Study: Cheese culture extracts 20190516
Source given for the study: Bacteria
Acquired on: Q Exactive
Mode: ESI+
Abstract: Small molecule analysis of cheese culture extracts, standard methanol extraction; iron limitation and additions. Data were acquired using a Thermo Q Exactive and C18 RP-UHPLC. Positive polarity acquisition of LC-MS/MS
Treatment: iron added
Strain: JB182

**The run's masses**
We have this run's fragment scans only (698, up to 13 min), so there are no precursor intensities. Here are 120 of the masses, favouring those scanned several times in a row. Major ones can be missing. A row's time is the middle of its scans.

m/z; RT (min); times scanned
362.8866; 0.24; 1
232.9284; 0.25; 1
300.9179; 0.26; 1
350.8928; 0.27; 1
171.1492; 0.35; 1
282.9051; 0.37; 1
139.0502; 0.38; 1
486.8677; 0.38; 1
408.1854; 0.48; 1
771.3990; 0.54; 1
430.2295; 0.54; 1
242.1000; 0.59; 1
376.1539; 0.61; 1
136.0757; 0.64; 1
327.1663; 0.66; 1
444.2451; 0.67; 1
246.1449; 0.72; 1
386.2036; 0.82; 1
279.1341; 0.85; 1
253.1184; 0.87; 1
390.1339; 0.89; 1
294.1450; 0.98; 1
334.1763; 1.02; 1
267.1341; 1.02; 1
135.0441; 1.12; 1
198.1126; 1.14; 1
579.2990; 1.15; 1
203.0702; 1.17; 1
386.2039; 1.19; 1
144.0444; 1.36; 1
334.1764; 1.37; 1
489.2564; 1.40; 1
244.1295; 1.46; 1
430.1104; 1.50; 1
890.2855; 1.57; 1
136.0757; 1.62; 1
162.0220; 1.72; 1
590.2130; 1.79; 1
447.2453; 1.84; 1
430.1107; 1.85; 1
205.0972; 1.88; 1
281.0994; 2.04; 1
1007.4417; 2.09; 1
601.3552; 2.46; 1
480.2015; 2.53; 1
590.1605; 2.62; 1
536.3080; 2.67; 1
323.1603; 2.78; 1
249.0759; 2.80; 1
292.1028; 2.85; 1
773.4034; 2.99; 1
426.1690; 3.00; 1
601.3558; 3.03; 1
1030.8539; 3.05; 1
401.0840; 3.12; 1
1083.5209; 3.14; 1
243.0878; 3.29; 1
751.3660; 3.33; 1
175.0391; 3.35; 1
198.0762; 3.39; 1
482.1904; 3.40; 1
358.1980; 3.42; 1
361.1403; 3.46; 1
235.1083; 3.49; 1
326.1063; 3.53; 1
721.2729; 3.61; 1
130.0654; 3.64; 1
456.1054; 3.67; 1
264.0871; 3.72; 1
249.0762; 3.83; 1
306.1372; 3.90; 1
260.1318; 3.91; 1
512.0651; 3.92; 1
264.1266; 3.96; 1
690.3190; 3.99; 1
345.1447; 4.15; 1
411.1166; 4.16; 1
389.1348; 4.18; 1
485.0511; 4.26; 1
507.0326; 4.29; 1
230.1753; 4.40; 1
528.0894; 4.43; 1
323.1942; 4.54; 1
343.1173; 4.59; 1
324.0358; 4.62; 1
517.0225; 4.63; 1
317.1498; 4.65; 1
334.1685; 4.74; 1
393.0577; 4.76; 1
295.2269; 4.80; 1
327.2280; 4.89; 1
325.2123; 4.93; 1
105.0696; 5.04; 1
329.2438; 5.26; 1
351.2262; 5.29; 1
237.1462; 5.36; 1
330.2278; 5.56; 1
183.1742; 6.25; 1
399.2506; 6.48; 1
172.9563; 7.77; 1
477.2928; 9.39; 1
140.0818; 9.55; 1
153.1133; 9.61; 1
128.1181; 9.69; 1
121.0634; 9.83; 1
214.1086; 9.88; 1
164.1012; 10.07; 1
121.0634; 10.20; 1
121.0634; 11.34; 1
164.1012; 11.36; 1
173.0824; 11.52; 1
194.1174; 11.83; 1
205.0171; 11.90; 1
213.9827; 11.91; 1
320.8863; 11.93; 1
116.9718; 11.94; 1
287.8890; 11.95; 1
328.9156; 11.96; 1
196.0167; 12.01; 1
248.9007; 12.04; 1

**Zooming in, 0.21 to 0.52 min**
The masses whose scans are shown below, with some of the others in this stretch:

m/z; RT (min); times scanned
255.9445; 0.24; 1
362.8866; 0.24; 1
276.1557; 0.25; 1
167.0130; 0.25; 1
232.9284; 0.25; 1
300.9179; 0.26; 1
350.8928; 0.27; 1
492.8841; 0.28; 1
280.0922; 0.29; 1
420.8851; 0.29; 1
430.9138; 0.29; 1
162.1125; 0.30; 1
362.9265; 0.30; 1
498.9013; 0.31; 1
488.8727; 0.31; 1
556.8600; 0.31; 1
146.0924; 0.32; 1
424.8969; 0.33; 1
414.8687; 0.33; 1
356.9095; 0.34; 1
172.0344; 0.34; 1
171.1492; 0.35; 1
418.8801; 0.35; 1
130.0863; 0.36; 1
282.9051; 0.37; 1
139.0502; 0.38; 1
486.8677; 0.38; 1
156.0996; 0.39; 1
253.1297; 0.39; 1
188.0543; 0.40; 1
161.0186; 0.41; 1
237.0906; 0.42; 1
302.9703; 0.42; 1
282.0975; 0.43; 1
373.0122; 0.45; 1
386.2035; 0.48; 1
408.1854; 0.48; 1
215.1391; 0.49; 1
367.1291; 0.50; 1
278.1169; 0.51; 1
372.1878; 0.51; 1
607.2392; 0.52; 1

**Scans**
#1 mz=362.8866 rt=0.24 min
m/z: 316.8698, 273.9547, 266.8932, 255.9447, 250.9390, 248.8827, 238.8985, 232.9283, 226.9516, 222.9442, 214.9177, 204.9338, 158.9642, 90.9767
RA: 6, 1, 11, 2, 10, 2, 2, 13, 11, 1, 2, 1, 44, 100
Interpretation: Reads as inorganic or metal-containing ion.

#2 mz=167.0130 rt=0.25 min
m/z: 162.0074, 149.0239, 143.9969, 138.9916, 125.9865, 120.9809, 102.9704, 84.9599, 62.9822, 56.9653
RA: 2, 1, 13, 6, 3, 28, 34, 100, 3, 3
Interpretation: Reads as inorganic or metal-containing ion.

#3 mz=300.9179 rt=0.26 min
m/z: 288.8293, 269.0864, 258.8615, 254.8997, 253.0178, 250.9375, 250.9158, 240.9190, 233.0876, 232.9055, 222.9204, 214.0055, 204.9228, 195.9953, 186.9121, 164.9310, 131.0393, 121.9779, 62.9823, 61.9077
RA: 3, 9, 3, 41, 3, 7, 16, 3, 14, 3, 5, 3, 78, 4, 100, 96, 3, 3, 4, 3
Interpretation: Reads as inorganic or metal-containing ion.

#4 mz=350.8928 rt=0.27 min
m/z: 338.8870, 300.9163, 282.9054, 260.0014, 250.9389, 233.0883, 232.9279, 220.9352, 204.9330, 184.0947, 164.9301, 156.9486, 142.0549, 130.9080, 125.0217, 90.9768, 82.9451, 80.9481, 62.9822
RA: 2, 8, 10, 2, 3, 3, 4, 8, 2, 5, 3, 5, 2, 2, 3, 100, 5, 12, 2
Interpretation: Reads as inorganic or metal-containing ion.

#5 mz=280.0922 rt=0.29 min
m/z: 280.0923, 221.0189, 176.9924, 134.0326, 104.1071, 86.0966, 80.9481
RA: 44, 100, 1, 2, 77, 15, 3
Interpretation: C8H20NO6P, seen as [M+Na]+; assigned to Glycero-3-phosphocholine, C[N+](C)(C)CCOP(=O)([O-])OCC(O)CO. Likely class: Glycerophospholipids.
Candidates for C8H20NO6P [M+Na]+, with the chance of each: 0.98 Glycero-3-phosphocholine, C[N+](C)(C)CCOP(=O)([O-])OCC(O)CO | 0.02 something else
Assigned peaks: 280.0923 C8H20NNaO6P+ (precursor) | 221.0189 C5H11NaO6P+ (loss of C3H9N) | 104.1071 C5H14NO+ choline | 86.0966 C5H12N+

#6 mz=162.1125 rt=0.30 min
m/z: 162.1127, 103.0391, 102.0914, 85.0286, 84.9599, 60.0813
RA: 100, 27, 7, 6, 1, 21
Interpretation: The ion is C7H16NO3+.
Assigned peaks: 162.1127 C7H16NO3+ (precursor) | 103.0391 C4H7O3+ (loss of C3H9N) | 102.0914 C5H12NO+ (loss of C2H4O2) | 85.0286 C4H5O2+ | 60.0813 C3H10N+

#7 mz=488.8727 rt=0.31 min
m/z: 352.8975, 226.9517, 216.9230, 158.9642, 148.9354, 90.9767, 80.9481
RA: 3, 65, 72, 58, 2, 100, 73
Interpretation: Reads as inorganic or metal-containing ion.

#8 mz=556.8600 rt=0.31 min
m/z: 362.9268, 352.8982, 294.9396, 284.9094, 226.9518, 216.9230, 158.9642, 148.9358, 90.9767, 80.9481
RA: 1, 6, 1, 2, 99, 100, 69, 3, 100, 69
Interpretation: Reads as inorganic or metal-containing ion.

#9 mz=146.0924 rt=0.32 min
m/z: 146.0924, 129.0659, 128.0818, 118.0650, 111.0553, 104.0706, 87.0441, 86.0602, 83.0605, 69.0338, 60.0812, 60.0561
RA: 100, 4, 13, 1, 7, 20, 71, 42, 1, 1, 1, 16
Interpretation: Level 2: 4-guanidinobutanoic acid | C5H11N3O2 | [M+H]+ | NC(N)=NCCCC(=O)O. Belongs to Organic acids and derivatives > Carboxylic acids and derivatives.
Assigned peaks: 146.0924 C5H12N3O2+ (precursor) | 129.0659 C5H9N2O2+ (loss of NH3) | 128.0818 C5H10N3O+ (loss of H2O) | 111.0553 C5H7N2O+ (loss of H2O + NH3) | 104.0706 C4H10NO2+ (loss of CH2N2) | 87.0441 C4H7O2+ (loss of CH5N3) | 86.0602 C4H8NO+ (loss of CH4N2O) | 83.0605 C4H7N2+ (loss of CH5NO2) | 69.0338 C4H5O+ (loss of CH7N3O)

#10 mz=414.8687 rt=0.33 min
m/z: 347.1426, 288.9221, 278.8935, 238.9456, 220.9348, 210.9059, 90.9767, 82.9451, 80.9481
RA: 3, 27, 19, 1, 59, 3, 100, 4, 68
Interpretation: Reads as inorganic or metal-containing ion.

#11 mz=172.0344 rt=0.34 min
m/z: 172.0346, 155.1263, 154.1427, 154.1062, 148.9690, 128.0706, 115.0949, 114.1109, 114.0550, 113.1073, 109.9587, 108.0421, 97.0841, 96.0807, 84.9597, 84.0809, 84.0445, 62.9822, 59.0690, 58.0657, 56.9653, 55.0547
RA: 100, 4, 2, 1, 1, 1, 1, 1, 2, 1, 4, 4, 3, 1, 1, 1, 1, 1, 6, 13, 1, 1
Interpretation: No confident match or formula.

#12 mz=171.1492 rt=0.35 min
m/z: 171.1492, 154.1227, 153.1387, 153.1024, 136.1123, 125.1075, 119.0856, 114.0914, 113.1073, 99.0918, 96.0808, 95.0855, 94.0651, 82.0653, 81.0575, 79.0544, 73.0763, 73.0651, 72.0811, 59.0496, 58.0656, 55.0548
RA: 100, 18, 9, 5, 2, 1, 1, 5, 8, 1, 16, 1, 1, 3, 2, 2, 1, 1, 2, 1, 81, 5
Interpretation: Ion C9H19N2O+, likely [M+H]+ of C9H18N2O; structure open.
Candidates for C9H18N2O [M+H]+, with the chance of each: 0.38 CC1(C)CC(=NO)CC(C)(C)N1 | 0.62 something else
Assigned peaks: 171.1492 C9H19N2O+ (precursor) | 154.1227 C9H16NO+ (loss of NH3) | 153.1387 C9H17N2+ (loss of H2O) | 114.0914 C6H12NO+ (loss of C3H7N) | 113.1073 C6H13N2+ (loss of C3H6O) | 96.0808 C6H10N+ (loss of C3H9NO) | 58.0656 C3H8N+ | 55.0548 C4H7+

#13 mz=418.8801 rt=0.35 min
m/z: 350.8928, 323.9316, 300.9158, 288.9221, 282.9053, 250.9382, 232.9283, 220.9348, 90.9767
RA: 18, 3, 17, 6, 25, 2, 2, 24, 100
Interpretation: Reads as inorganic or metal-containing ion.

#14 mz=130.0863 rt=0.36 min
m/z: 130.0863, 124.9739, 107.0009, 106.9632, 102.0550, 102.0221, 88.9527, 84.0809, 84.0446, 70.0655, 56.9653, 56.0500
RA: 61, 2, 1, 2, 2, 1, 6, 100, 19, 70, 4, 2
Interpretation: The ion is C6H12NO2+. Likely class: Carboxylic acids and derivatives.
Assigned peaks: 130.0863 C6H12NO2+ (precursor) | 84.0809 C5H10N+ (loss of CH2O2) | 84.0446 C4H6NO+ (loss of C2H6O) | 70.0655 C4H8N+ (loss of C2H4O2)

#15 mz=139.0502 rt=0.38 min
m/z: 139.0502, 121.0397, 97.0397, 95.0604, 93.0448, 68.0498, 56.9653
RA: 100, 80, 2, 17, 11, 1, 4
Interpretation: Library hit: Urocanic acid; C6H6N2O2; [M+H]+; O=C(O)C=Cc1c[nH]cn1. Class: Organoheterocyclic compounds / Azoles.
Assigned peaks: 139.0502 C6H7N2O2+ (precursor) | 121.0397 C6H5N2O+ (loss of H2O) | 97.0397 C4H5N2O+ (loss of C2H2O) | 95.0604 C5H7N2+ (loss of CO2) | 93.0448 C5H5N2+ (loss of CH2O2) | 68.0498 C4H6N+ (loss of C2HNO2)

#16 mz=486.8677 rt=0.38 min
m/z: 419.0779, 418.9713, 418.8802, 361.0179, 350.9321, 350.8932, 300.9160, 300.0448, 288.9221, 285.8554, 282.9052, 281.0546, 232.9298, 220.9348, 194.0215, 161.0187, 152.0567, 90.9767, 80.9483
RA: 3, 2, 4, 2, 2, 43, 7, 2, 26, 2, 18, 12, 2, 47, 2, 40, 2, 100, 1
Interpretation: Reads as inorganic or metal-containing ion.

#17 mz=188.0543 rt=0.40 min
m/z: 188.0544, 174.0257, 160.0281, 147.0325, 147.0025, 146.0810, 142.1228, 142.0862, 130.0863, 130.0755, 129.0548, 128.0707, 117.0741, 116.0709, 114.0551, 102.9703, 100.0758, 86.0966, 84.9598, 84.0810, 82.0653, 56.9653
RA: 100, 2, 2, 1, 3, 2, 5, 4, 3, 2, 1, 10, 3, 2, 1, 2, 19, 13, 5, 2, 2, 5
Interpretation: The ion is C6H7N5NaO+. This ion alone may not settle the call.

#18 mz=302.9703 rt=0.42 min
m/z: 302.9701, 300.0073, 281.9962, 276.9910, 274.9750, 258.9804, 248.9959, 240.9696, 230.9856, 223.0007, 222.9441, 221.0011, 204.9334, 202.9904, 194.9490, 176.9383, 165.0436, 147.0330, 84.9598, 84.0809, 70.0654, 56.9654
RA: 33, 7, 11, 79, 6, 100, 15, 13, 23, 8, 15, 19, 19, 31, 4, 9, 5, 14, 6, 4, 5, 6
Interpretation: Mass differences fit CO2 to 258.9804. Fragments with one fitting formula: 70.0654 C4H8N+.

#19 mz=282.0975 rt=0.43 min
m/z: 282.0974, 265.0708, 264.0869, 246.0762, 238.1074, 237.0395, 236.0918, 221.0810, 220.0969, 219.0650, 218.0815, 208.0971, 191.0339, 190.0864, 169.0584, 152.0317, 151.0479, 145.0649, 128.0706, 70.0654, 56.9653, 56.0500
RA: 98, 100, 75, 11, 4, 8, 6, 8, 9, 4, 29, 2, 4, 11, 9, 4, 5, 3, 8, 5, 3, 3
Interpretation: The ion is C13H16NO6+.
Assigned peaks: 282.0974 C13H16NO6+ (precursor) | 265.0708 C13H13O6+ (loss of NH3) | 264.0869 C13H14NO5+ (loss of H2O) | 246.0762 C13H12NO4+ (loss of 2 H2O) | 237.0395 C11H9O6+ (loss of C2H7N) | 236.0918 C12H14NO4+ (loss of CH2O2) | 221.0810 C12H13O4+ (loss of CH3NO2) | 220.0969 C12H14NO3+ (loss of CH2O3) | 218.0815 C12H12NO3+ (loss of CH2O2 + H2O) | 190.0864 C11H12NO2+ (loss of C2H4O4) | 128.0706 C6H10NO2+ | 70.0654 C4H8N+

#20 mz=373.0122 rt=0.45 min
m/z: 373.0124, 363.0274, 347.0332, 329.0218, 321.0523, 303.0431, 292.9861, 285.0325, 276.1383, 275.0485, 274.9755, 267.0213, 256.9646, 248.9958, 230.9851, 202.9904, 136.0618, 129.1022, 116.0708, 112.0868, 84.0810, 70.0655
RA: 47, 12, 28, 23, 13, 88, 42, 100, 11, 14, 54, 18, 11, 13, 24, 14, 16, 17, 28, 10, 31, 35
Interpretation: Mass differences fit CO2 to 329.0218. Fragments with one fitting formula: 136.0618 C5H6N5+, 129.1022 C6H13N2O+, 116.0708 C5H10NO2+, 112.0868 C5H10N3+, 84.0810 C5H10N+, 70.0655 C4H8N+.

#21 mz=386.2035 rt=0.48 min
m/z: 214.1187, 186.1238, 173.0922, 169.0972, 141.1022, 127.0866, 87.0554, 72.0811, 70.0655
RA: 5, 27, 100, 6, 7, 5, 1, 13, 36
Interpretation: Ion C16H28N5O6+, likely [M+H]+ of C16H27N5O6; structure open.
Candidates for C16H27N5O6 [M+H]+, with the chance of each: 0.22 CC(C)C(NC(=O)C(N)CC(N)=O)C(=O)N1CCCC1C(=O)NCC(=O)O (in silico) | 0.78 something else
Assigned peaks: 214.1187 C9H16N3O3+ | 186.1238 C8H16N3O2+ | 173.0922 C7H13N2O3+ | 169.0972 C8H13N2O2+ | 141.1022 C7H13N2O+ | 127.0866 C6H11N2O+ | 72.0811 C4H10N+ | 70.0655 C4H8N+

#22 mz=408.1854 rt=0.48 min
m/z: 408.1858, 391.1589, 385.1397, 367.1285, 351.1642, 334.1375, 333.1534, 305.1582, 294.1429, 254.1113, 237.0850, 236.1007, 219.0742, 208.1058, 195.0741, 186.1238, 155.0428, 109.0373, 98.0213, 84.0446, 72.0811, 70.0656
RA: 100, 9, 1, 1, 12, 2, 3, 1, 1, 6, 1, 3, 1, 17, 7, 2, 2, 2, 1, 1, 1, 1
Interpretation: Elutes with scan 21, and together they fit one molecule, C16H27N5O6, as [M+H]+ there and [M+Na]+ here. The ion is then C16H27N5NaO6+.
Candidates for C16H27N5O6 [M+Na]+, with the chance of each: 0.21 CC(C)C(NC(=O)C(N)CC(N)=O)C(=O)N1CCCC1C(=O)NCC(=O)O (in silico) | 0.79 something else
Assigned peaks: 408.1858 C16H27N5NaO6+ (precursor) | 391.1589 C16H24N4NaO6+ (loss of NH3) | 351.1642 C14H24N4NaO5+ (loss of C2H3NO) | 334.1375 C14H21N3NaO5+ (loss of C2H6N2O) | 333.1534 C14H22N4NaO4+ (loss of C2H5NO2) | 305.1582 C13H22N4NaO3+ | 294.1429 C12H21N3NaO4+ | 254.1113 C9H17N3NaO4+ | 237.0850 C9H14N2NaO4+ | 236.1007 C9H15N3NaO3+ | 208.1058 C8H15N3NaO2+ | 195.0741 C7H12N2NaO3+ | 186.1238 C8H16N3O2+ | 155.0428 C4H8N2NaO3+ | 109.0373 C3H6N2NaO+ | 98.0213 C2H5NNaO2+ | 72.0811 C4H10N+ | 70.0656 C4H8N+

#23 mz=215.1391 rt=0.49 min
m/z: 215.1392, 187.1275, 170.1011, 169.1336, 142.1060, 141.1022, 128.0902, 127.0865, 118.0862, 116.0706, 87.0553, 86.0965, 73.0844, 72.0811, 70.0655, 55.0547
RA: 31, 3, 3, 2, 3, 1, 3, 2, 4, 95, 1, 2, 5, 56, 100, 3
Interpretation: Valylproline, C10H18N2O3, [M+H]+, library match (level 2). SMILES C1CCC(C(=O)O)N1C(=O)C(N)C(C)C.
Assigned peaks: 215.1392 C10H19N2O3+ (precursor) | 127.0865 C6H11N2O+ (loss of C4H8O2) | 118.0862 C5H12NO2+ (loss of C5H7NO) | 116.0706 C5H10NO2+ (loss of C5H9NO) | 86.0965 C5H12N+ | 72.0811 C4H10N+ valine immonium | 70.0655 C4H8N+ pyrrolinium (proline/pyrrolidine immonium) | 55.0547 C4H7+

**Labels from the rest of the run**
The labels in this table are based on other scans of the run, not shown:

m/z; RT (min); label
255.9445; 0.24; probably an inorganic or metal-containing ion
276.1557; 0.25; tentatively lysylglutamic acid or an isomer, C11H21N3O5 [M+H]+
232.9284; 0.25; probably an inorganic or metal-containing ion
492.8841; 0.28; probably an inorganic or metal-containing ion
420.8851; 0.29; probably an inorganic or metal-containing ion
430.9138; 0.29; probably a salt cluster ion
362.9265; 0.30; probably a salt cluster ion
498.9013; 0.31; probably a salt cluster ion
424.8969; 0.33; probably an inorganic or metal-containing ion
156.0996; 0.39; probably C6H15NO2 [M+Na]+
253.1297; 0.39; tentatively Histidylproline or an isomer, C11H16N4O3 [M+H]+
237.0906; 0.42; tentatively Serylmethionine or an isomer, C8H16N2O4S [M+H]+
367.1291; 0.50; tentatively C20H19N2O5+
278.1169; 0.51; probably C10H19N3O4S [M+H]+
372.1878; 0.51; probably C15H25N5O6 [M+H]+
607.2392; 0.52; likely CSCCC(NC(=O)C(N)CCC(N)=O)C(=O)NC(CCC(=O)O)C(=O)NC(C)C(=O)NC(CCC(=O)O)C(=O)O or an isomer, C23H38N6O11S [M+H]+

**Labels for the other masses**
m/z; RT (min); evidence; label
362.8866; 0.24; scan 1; probably an inorganic or metal-containing ion
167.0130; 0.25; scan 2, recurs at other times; probably an inorganic or metal-containing ion (perhaps background, or a peak's tail)
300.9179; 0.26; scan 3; probably an inorganic or metal-containing ion
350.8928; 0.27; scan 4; probably an inorganic or metal-containing ion
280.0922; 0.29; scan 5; Glycero-3-phosphocholine, C8H20NO6P [M+Na]+
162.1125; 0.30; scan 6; C7H16NO3+
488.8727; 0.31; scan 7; probably an inorganic or metal-containing ion
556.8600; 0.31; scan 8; probably an inorganic or metal-containing ion
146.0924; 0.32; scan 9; putatively 4-guanidinobutanoic acid, C5H11N3O2 [M+H]+
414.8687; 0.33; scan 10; probably an inorganic or metal-containing ion
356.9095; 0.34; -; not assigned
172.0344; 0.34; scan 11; not assigned
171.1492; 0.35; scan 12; probably C9H18N2O [M+H]+
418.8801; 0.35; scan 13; probably an inorganic or metal-containing ion
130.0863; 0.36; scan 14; C6H12NO2+
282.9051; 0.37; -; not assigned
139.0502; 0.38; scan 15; putatively Urocanic acid, C6H6N2O2 [M+H]+
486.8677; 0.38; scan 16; probably an inorganic or metal-containing ion
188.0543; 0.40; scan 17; probably C6H7N5NaO+
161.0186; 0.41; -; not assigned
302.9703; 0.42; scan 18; not assigned
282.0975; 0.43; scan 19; C13H16NO6+
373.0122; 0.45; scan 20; not assigned
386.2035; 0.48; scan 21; probably C16H27N5O6 [M+H]+
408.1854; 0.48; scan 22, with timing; probably [M+Na]+ of the molecule that gives 386.2035 (C16H27N5O6)
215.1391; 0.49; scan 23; putatively Valylproline, C10H18N2O3 [M+H]+

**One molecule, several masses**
- At 0.48 min, 2 masses probably come from one molecule, C16H27N5O6: 386.2035 [M+H]+ and 408.1854 [M+Na]+.